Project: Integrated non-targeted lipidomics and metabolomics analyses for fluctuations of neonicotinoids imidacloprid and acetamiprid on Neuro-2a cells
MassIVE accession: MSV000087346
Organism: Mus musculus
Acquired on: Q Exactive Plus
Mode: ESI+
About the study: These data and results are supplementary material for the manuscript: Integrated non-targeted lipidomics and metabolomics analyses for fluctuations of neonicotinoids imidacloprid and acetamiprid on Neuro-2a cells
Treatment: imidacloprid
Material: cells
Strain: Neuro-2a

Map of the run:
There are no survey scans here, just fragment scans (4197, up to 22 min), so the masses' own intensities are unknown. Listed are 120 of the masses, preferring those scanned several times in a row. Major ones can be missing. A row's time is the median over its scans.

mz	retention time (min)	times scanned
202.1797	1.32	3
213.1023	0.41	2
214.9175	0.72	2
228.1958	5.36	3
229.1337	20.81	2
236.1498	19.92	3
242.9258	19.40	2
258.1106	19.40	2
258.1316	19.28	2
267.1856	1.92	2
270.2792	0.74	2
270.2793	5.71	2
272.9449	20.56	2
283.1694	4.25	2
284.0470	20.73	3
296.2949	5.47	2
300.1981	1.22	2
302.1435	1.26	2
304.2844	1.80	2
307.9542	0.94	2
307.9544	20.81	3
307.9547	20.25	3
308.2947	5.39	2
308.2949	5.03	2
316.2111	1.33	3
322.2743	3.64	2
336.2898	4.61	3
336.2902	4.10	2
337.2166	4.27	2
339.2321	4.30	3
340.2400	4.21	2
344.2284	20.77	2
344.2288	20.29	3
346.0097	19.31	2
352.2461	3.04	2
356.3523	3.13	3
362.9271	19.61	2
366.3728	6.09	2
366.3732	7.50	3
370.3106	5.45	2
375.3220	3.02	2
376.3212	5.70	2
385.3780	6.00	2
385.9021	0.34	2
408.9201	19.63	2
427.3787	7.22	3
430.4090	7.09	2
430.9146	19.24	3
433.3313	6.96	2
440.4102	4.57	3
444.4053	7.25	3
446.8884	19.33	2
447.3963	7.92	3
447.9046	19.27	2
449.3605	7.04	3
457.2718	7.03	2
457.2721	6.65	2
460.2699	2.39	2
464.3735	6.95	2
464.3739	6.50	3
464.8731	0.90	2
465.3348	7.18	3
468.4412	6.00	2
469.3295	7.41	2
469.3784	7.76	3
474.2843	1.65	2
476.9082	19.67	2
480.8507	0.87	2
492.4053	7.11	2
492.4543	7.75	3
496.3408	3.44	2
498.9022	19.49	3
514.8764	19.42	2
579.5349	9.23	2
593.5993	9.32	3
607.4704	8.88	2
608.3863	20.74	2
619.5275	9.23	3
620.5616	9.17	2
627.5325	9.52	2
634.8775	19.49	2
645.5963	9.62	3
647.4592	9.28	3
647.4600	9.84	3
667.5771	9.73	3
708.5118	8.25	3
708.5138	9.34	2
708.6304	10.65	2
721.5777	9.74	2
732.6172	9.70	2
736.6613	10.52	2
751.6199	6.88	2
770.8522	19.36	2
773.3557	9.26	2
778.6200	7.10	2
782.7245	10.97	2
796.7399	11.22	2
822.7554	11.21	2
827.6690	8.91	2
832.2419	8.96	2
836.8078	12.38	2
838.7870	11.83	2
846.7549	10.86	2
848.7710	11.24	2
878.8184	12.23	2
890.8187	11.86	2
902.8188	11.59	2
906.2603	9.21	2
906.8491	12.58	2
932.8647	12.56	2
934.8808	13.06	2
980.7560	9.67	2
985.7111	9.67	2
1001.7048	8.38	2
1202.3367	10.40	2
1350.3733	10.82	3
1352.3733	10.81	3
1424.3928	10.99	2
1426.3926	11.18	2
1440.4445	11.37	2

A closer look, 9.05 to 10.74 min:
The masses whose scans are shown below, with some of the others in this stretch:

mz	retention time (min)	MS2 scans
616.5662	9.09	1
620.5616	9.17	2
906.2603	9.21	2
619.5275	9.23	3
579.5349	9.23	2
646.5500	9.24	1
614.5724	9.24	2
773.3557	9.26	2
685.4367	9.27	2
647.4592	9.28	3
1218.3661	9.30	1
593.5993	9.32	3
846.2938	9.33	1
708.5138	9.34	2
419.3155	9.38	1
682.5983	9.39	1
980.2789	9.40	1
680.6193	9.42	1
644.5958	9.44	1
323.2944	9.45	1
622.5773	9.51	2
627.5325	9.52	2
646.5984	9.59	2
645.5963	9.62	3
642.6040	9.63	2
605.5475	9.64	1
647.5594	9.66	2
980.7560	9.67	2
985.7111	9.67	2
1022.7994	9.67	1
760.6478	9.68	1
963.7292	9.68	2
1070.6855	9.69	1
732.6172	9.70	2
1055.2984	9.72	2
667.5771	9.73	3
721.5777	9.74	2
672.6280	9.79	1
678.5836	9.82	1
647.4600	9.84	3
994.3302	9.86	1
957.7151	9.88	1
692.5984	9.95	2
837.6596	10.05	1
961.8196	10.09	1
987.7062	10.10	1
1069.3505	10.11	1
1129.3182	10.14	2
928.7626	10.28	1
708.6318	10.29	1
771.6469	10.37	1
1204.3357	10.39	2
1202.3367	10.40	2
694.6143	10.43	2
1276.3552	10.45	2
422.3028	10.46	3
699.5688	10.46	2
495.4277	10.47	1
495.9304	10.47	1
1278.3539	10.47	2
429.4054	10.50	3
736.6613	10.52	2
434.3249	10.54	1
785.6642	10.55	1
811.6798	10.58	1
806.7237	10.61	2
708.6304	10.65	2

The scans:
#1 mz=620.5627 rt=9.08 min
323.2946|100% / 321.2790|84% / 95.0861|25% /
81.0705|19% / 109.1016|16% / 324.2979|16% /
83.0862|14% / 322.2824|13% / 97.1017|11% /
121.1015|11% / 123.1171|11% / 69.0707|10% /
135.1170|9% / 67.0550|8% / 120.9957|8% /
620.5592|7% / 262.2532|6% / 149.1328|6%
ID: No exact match. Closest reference: DG 36:3 ([M+NH4]+ 636.5562), shifted by -15.9949 (-O). Formula C39H70O4, [M+NH4]+. The link is tentative.
Annotated peaks: m/z 95.0861 C7H11+; m/z 97.1017 C7H13+; m/z 109.1016 C8H13+; m/z 121.1015 C9H13+; m/z 135.1170 C10H15+; m/z 149.1328 C11H17+; m/z 321.2790 C21H37O2+; m/z 323.2946 C21H39O2+; m/z 620.5592 C39H74NO4+ precursor

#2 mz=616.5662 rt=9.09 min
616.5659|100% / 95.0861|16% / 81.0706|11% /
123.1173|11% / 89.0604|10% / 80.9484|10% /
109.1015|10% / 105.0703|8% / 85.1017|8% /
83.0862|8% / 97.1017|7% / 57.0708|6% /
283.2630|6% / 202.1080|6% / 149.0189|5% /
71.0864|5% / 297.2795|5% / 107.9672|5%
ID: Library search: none. Formula: undetermined. By mass alone: 109.1015 C8H13+, 105.0703 C8H9+, 97.1017 C7H13+, 95.0861 C7H11+, 89.0604 C4H9O2+, 85.1017 C6H13+, 83.0862 C6H11+, 81.0706 C6H9+, 71.0864 C5H11+, 57.0708 C4H9+.

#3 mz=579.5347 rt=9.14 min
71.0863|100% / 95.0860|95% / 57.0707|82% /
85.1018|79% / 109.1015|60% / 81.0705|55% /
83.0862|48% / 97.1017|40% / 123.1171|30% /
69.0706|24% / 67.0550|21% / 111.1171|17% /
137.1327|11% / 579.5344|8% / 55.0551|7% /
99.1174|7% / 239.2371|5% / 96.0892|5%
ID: Composition C37H71O4+; not identified further. Likely class: Glycerolipids.
Annotated peaks: m/z 55.0551 C4H7+; m/z 57.0707 C4H9+; m/z 67.0550 C5H7+; m/z 69.0706 C5H9+; m/z 71.0863 C5H11+; m/z 81.0705 C6H9+; m/z 83.0862 C6H11+; m/z 85.1018 C6H13+; m/z 95.0860 C7H11+; m/z 97.1017 C7H13+; m/z 99.1174 C7H15+; m/z 109.1015 C8H13+; m/z 111.1171 C8H15+; m/z 137.1327 C10H17+; m/z 239.2371 C16H31O+; m/z 579.5344 C37H71O4+ precursor

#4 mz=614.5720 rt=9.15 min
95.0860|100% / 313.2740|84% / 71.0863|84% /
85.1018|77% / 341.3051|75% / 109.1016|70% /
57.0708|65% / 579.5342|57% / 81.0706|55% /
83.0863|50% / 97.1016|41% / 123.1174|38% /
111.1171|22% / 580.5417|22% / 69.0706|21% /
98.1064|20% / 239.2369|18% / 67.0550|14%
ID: [M+NH4]+ of DG 16:0_18:0, C37H72O5 (rule-based lipid annotation).
Annotated peaks: m/z 57.0708 C4H9+; m/z 67.0550 C5H7+; m/z 69.0706 C5H9+; m/z 71.0863 C5H11+; m/z 81.0706 C6H9+; m/z 83.0863 C6H11+; m/z 85.1018 C6H13+; m/z 95.0860 C7H11+; m/z 97.1016 C7H13+; m/z 109.1016 C8H13+; m/z 111.1171 C8H15+; m/z 239.2369 C16H31O+; m/z 313.2740 C19H37O3+; m/z 341.3051 C21H41O3+

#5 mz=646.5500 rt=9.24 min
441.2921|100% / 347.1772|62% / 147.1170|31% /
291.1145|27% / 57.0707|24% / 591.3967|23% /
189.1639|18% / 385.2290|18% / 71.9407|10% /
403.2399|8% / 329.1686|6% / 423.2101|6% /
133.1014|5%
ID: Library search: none. Formula: undetermined. By mass alone: 147.1170 C11H15+, 57.0707 C4H9+.

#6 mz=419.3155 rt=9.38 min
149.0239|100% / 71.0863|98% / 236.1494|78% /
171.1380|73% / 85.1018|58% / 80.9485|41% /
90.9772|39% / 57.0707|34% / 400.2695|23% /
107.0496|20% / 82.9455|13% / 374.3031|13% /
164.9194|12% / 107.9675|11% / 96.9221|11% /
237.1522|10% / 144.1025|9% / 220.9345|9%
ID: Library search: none. Formula: undetermined. By mass alone: 144.1025 C7H14NO2+, 107.0496 C7H7O+, 85.1018 C6H13+, 71.0863 C5H11+, 57.0707 C4H9+.

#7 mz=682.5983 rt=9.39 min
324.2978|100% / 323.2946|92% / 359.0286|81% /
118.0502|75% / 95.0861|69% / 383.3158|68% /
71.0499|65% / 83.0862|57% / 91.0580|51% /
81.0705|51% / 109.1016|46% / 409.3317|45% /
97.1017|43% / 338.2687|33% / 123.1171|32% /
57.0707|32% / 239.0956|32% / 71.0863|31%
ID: Composition C41H80NO6+; not identified further. Likely class: Glycerolipids.
Annotated peaks: m/z 57.0707 C4H9+; m/z 71.0499 C4H7O+; m/z 71.0863 C5H11+; m/z 81.0705 C6H9+; m/z 83.0862 C6H11+; m/z 95.0861 C7H11+; m/z 97.1017 C7H13+; m/z 109.1016 C8H13+; m/z 323.2946 C21H39O2+; m/z 383.3158 C23H43O4+; m/z 409.3317 C25H45O4+

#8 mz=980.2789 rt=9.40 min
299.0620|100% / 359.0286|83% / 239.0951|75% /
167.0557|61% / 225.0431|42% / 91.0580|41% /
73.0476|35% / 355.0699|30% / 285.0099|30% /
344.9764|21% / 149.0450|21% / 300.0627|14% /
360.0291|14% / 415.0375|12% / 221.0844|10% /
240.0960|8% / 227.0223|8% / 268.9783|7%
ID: Likely siloxane background ion.

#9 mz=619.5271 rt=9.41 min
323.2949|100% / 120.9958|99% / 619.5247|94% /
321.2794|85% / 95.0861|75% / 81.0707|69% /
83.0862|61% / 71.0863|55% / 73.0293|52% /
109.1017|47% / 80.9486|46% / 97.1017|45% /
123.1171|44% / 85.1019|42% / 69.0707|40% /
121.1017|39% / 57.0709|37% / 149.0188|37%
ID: This mass peaks at the same time as that of scan 4, and together they fit one molecule, C37H72O5, as [M+NH4]+ there and [M+Na]+ here. From this scan alone: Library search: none. Formula: undetermined. By mass alone: 121.1017 C9H13+, 109.1017 C8H13+, 97.1017 C7H13+, 95.0861 C7H11+, 85.1019 C6H13+, 83.0862 C6H11+, 81.0707 C6H9+, 73.0293 C3H5O2+, 71.0863 C5H11+, 69.0707 C5H9+.

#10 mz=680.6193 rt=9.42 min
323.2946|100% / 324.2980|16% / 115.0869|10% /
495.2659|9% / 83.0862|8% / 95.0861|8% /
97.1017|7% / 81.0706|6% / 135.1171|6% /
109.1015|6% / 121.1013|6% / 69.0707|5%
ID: Tentative composition C42H82NO5+.
Annotated peaks: m/z 69.0707 C5H9+; m/z 81.0706 C6H9+; m/z 83.0862 C6H11+; m/z 95.0861 C7H11+; m/z 97.1017 C7H13+; m/z 109.1015 C8H13+; m/z 121.1013 C9H13+; m/z 135.1171 C10H15+; m/z 323.2946 C21H39O2+
Possible structures for C42H78O5 [M+NH4]+ (probability): CCCCCCCCC=CCCCCCCCC(=O)OCC(C)OCC(C)OC(=O)CCCCCCCC=CCCCCCCCC, p=0.25; 1-(2-octadec-9-enoyloxypropoxy)propan-2-yl octadec-9-enoate, CCCCCCCCC=CCCCCCCCC(=O)OC(C)COCC(C)OC(=O)CCCCCCCC=CCCCCCCCC, p=0.05; something else, p=0.70

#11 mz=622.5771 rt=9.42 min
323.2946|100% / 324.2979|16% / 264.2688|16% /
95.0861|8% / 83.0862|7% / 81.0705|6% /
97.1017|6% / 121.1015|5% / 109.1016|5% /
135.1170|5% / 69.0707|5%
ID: [M+NH4]+ of C39H72O4; a weak lead is 2-[(Z)-octadec-6-enoyl]oxypropyl (Z)-octadec-6-enoate, CCCCCCCCCCCC=CCCCCC(=O)OCC(C)OC(=O)CCCCC=CCCCCCCCCCCC or something close to it.
Annotated peaks: m/z 69.0707 C5H9+; m/z 81.0705 C6H9+; m/z 83.0862 C6H11+; m/z 95.0861 C7H11+; m/z 97.1017 C7H13+; m/z 109.1016 C8H13+; m/z 121.1015 C9H13+; m/z 135.1170 C10H15+; m/z 264.2688 C18H34N+; m/z 323.2946 C21H39O2+

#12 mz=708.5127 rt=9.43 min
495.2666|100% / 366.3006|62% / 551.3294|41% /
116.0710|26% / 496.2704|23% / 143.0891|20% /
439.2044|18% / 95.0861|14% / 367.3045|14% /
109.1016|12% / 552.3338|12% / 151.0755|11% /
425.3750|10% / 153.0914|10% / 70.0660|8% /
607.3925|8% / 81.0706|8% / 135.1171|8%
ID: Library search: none. Formula: undetermined. By mass alone: 135.1171 C10H15+, 116.0710 C5H10NO2+, 109.1016 C8H13+, 95.0861 C7H11+, 81.0706 C6H9+, 70.0660 C4H8N+.

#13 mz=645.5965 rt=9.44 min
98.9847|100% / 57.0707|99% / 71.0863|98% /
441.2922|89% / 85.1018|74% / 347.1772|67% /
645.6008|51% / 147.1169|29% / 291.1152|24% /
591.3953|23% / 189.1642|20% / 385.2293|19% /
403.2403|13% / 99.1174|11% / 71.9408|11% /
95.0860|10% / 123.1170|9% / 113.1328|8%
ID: Ion C39H82O4P+, likely [M+H]+ of C39H81O4P; structure open. Likely class: Organic phosphoric acids and derivatives.
Annotated peaks: m/z 57.0707 C4H9+; m/z 71.0863 C5H11+; m/z 85.1018 C6H13+; m/z 95.0860 C7H11+; m/z 98.9847 H4O4P+; m/z 99.1174 C7H15+; m/z 113.1328 C8H17+; m/z 147.1169 C11H15+; m/z 189.1642 C14H21+; m/z 645.6008 C39H82O4P+ precursor
Possible structures for C39H81O4P [M+H]+ (probability): tris(11-methyldodecyl) phosphate, CC(C)CCCCCCCCCCOP(=O)(OCCCCCCCCCCC(C)C)OCCCCCCCCCCC(C)C, p=0.06; tritridecyl phosphate, CCCCCCCCCCCCCOP(=O)(OCCCCCCCCCCCCC)OCCCCCCCCCCCCC, p=0.05; something else, p=0.89

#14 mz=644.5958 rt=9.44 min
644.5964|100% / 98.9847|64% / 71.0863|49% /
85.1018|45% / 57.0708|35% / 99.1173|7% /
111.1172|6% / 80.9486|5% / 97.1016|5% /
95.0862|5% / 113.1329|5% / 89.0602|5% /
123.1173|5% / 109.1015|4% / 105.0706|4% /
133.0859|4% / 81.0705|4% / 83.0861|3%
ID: A weak lead: Cer 40:1;O2, C40H79NO3, [M+Na]+. This ion alone may not settle the call.
Annotated peaks: m/z 57.0708 C4H9+; m/z 71.0863 C5H11+; m/z 81.0705 C6H9+; m/z 83.0861 C6H11+; m/z 85.1018 C6H13+; m/z 95.0862 C7H11+; m/z 97.1016 C7H13+; m/z 99.1173 C7H15+; m/z 105.0706 C8H9+; m/z 109.1015 C8H13+; m/z 111.1172 C8H15+; m/z 113.1329 C8H17+; m/z 644.5964 C40H79NNaO3+ precursor

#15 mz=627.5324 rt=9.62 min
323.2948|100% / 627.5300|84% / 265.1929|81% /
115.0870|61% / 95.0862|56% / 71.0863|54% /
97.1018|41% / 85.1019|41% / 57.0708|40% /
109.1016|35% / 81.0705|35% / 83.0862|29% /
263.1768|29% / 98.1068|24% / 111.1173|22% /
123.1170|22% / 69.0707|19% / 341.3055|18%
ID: Comes out with scan 11, and the two masses fit one molecule, C39H72O4, as [M+NH4]+ there and [M+Na]+ here. Going by this scan only: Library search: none. Formula: undetermined. By mass alone: 115.0870 C5H11N2O+, 111.1173 C8H15+, 109.1016 C8H13+, 97.1018 C7H13+, 95.0862 C7H11+, 85.1019 C6H13+, 83.0862 C6H11+, 81.0705 C6H9+, 71.0863 C5H11+, 69.0707 C5H9+.

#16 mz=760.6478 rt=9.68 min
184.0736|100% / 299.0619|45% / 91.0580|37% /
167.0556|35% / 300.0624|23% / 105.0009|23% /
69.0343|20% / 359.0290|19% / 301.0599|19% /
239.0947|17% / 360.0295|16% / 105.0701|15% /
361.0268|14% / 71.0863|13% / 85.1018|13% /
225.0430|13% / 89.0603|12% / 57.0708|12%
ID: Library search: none. Formula: undetermined. By mass alone: 105.0701 C8H9+, 89.0603 C4H9O2+, 85.1018 C6H13+, 71.0863 C5H11+, 69.0343 C4H5O+, 57.0708 C4H9+.

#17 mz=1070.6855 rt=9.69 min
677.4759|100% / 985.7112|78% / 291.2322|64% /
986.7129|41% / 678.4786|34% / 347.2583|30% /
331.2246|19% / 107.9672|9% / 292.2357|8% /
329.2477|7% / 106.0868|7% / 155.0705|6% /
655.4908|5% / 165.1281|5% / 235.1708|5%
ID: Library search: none. Formula: undetermined. By mass alone: 165.1281 C11H17O+, 106.0868 C4H12NO2+.

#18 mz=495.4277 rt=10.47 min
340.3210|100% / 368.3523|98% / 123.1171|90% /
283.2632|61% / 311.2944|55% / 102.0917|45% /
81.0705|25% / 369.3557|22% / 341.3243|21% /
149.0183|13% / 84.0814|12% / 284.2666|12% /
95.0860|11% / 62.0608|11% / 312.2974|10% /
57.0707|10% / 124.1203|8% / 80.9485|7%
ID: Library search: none. Formula candidates: C28H55N4O3+ 0.11. By mass alone: 102.0917 C5H12NO+, 95.0860 C7H11+, 84.0814 C5H10N+, 81.0705 C6H9+, 62.0608 C2H8NO+, 57.0707 C4H9+.

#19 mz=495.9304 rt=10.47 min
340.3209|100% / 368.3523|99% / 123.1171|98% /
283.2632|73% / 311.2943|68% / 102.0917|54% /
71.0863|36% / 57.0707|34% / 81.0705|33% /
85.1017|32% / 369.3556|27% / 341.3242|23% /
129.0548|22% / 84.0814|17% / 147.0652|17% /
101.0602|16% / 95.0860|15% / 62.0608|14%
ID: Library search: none. Formula: undetermined. By mass alone: 102.0917 C5H12NO+, 101.0602 C5H9O2+, 95.0860 C7H11+, 85.1017 C6H13+, 84.0814 C5H10N+, 81.0705 C6H9+, 71.0863 C5H11+, 62.0608 C2H8NO+, 57.0707 C4H9+.

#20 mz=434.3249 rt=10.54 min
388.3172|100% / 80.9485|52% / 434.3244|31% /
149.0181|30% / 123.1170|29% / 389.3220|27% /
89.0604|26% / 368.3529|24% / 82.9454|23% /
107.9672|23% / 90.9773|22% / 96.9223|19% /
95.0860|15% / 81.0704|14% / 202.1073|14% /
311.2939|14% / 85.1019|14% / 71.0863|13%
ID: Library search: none. Formula: undetermined. By mass alone: 95.0860 C7H11+, 89.0604 C4H9O2+, 85.1019 C6H13+, 81.0704 C6H9+, 71.0863 C5H11+.

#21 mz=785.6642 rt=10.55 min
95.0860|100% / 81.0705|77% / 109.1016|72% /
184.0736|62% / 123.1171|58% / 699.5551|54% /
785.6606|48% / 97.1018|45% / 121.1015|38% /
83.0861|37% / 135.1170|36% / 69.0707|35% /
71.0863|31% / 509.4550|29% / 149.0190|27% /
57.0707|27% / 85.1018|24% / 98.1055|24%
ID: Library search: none. Formula: undetermined. By mass alone: 135.1170 C10H15+, 121.1015 C9H13+, 109.1016 C8H13+, 97.1018 C7H13+, 95.0860 C7H11+, 85.1018 C6H13+, 83.0861 C6H11+, 81.0705 C6H9+, 71.0863 C5H11+, 69.0707 C5H9+, 57.0707 C4H9+.

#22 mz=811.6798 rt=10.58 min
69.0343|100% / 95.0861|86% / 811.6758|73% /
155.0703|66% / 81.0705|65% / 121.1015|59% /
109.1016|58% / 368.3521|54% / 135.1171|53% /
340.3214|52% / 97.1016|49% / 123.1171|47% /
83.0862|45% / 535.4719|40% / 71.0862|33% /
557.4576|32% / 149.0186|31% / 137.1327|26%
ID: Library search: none. Formula: undetermined. By mass alone: 137.1327 C10H17+, 135.1171 C10H15+, 121.1015 C9H13+, 109.1016 C8H13+, 97.1016 C7H13+, 95.0861 C7H11+, 83.0862 C6H11+, 81.0705 C6H9+, 71.0862 C5H11+, 69.0343 C4H5O+.

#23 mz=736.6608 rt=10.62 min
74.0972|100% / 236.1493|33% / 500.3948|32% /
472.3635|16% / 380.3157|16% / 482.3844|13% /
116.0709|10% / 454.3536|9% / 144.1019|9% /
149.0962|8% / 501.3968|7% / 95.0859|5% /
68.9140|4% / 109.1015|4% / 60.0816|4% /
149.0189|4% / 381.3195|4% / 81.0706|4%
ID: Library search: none. Formula: undetermined. By mass alone: 116.0709 C5H10NO2+, 74.0972 C4H12N+.

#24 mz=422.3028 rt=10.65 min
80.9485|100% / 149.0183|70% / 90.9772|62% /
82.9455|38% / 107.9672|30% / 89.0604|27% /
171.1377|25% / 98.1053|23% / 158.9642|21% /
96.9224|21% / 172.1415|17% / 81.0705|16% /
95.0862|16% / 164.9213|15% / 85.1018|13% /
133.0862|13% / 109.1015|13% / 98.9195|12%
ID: Composition C23H45KNO3+; not identified further. This ion alone may not settle the call. Some main peaks are unassigned, so the spectrum may be mixed.

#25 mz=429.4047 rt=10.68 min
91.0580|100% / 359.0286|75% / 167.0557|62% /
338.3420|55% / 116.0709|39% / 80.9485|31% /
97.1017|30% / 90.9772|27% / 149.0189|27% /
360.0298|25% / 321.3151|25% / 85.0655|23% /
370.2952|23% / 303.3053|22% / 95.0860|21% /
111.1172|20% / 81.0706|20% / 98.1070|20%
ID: Likely siloxane background ion. A better scan would help confirm this.

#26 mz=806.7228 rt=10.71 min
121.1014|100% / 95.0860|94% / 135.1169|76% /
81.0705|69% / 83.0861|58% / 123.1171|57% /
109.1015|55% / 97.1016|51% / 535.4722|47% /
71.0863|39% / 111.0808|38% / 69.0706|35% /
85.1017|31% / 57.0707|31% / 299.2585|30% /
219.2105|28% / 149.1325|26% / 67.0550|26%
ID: Level 3: TG 47:2 | C50H92O6 | [M+NH4]+. Only the total of carbons and double bonds is known.
Annotated peaks: m/z 57.0707 C4H9+; m/z 67.0550 C5H7+; m/z 69.0706 C5H9+; m/z 71.0863 C5H11+; m/z 81.0705 C6H9+; m/z 83.0861 C6H11+; m/z 85.1017 C6H13+; m/z 95.0860 C7H11+; m/z 97.1016 C7H13+; m/z 109.1015 C8H13+; m/z 111.0808 C7H11O+; m/z 121.1014 C9H13+; m/z 135.1169 C10H15+; m/z 149.1325 C11H17+; m/z 299.2585 C18H35O3+; m/z 535.4722 C34H63O4+

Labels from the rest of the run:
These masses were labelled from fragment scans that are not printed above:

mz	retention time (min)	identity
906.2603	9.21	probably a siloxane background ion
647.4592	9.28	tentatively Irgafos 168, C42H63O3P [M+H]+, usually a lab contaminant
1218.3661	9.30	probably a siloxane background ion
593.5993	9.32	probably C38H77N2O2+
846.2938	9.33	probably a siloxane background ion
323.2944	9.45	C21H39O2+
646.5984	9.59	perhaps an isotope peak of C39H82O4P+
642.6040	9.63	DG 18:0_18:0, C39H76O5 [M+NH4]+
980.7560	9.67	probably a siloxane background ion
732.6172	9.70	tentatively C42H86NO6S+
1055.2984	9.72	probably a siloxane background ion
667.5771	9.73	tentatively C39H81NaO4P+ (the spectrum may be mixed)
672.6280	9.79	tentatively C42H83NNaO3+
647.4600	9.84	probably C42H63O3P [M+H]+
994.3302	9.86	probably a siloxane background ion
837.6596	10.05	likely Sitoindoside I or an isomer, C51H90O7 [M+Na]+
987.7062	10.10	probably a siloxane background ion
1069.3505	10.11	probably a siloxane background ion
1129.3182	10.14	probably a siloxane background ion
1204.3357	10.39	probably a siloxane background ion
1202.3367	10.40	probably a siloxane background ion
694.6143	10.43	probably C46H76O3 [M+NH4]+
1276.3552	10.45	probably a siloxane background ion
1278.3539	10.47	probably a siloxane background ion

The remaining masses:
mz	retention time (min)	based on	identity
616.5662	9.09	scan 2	no label
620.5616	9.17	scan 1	probably C39H70O4 [M+NH4]+
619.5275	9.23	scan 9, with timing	probably [M+Na]+ of the molecule that gives 614.5724 (DG 16:0_18:0)
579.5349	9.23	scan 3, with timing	probably [M+H-H2O]+ of the molecule that gives 614.5724 (DG 16:0_18:0)
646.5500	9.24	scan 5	no label
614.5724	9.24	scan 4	DG 16:0_18:0, C37H72O5 [M+NH4]+
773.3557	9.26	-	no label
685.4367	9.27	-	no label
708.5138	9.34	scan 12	no label
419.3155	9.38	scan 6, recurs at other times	no label (perhaps background, or a peak's tail)
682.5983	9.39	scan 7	C41H80NO6+
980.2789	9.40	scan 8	probably a siloxane background ion
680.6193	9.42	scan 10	tentatively C42H82NO5+
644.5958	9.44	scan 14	tentatively Cer 40:1;O2, C40H79NO3 [M+Na]+
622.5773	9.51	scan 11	tentatively 2-[(Z)-octadec-6-enoyl]oxypropyl (Z)-octadec-6-enoate or an isomer, C39H72O4 [M+NH4]+
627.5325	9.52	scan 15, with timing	probably [M+Na]+ of the molecule that gives 622.5773 (C39H72O4)
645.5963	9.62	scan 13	probably C39H81O4P [M+H]+
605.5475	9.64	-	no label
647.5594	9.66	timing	probably [M+Na]+ of the molecule that gives 642.6040 (DG 18:0_18:0)
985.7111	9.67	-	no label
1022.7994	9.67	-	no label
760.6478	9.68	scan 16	no label
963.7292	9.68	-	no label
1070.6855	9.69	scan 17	no label
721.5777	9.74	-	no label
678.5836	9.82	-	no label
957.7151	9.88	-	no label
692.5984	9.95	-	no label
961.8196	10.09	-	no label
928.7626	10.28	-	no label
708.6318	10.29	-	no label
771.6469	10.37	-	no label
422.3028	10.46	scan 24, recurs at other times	probably C23H45KNO3+ (the spectrum may be mixed) (perhaps background, or a peak's tail)
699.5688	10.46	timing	probably [M+Na]+ of the molecule that gives 694.6143 (C46H76O3)
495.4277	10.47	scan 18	no label
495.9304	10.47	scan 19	no label
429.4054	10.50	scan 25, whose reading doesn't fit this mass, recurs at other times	no label (perhaps background, or a peak's tail)
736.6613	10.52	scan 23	no label
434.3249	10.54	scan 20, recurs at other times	no label (perhaps background, or a peak's tail)
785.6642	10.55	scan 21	no label
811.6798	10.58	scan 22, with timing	probably [M+Na]+ of the molecule that gives 806.7237 (TG 47:2)
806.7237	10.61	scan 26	TG 47:2, C50H92O6 [M+NH4]+
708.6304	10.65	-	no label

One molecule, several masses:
- At 9.24 min, 3 masses probably come from one molecule, DG 16:0_18:0 (C37H72O5): 614.5724 [M+NH4]+, 619.5275 [M+Na]+ and 579.5349 [M+H-H2O]+.
- At 9.51 min, 2 masses probably come from one molecule, tentatively 2-[(Z)-octadec-6-enoyl]oxypropyl (Z)-octadec-6-enoate or an isomer (C39H72O4): 622.5773 [M+NH4]+ and 627.5325 [M+Na]+.
- At 9.63 min, 2 masses probably come from one molecule, DG 18:0_18:0 (C39H76O5): 642.6040 [M+NH4]+ and 647.5594 [M+Na]+.
- At 10.43 min, 2 masses probably come from one molecule, C46H76O3: 694.6143 [M+NH4]+ and 699.5688 [M+Na]+.
- At 10.61 min, 2 masses probably come from one molecule, TG 47:2 (C50H92O6): 806.7237 [M+NH4]+ and 811.6798 [M+Na]+.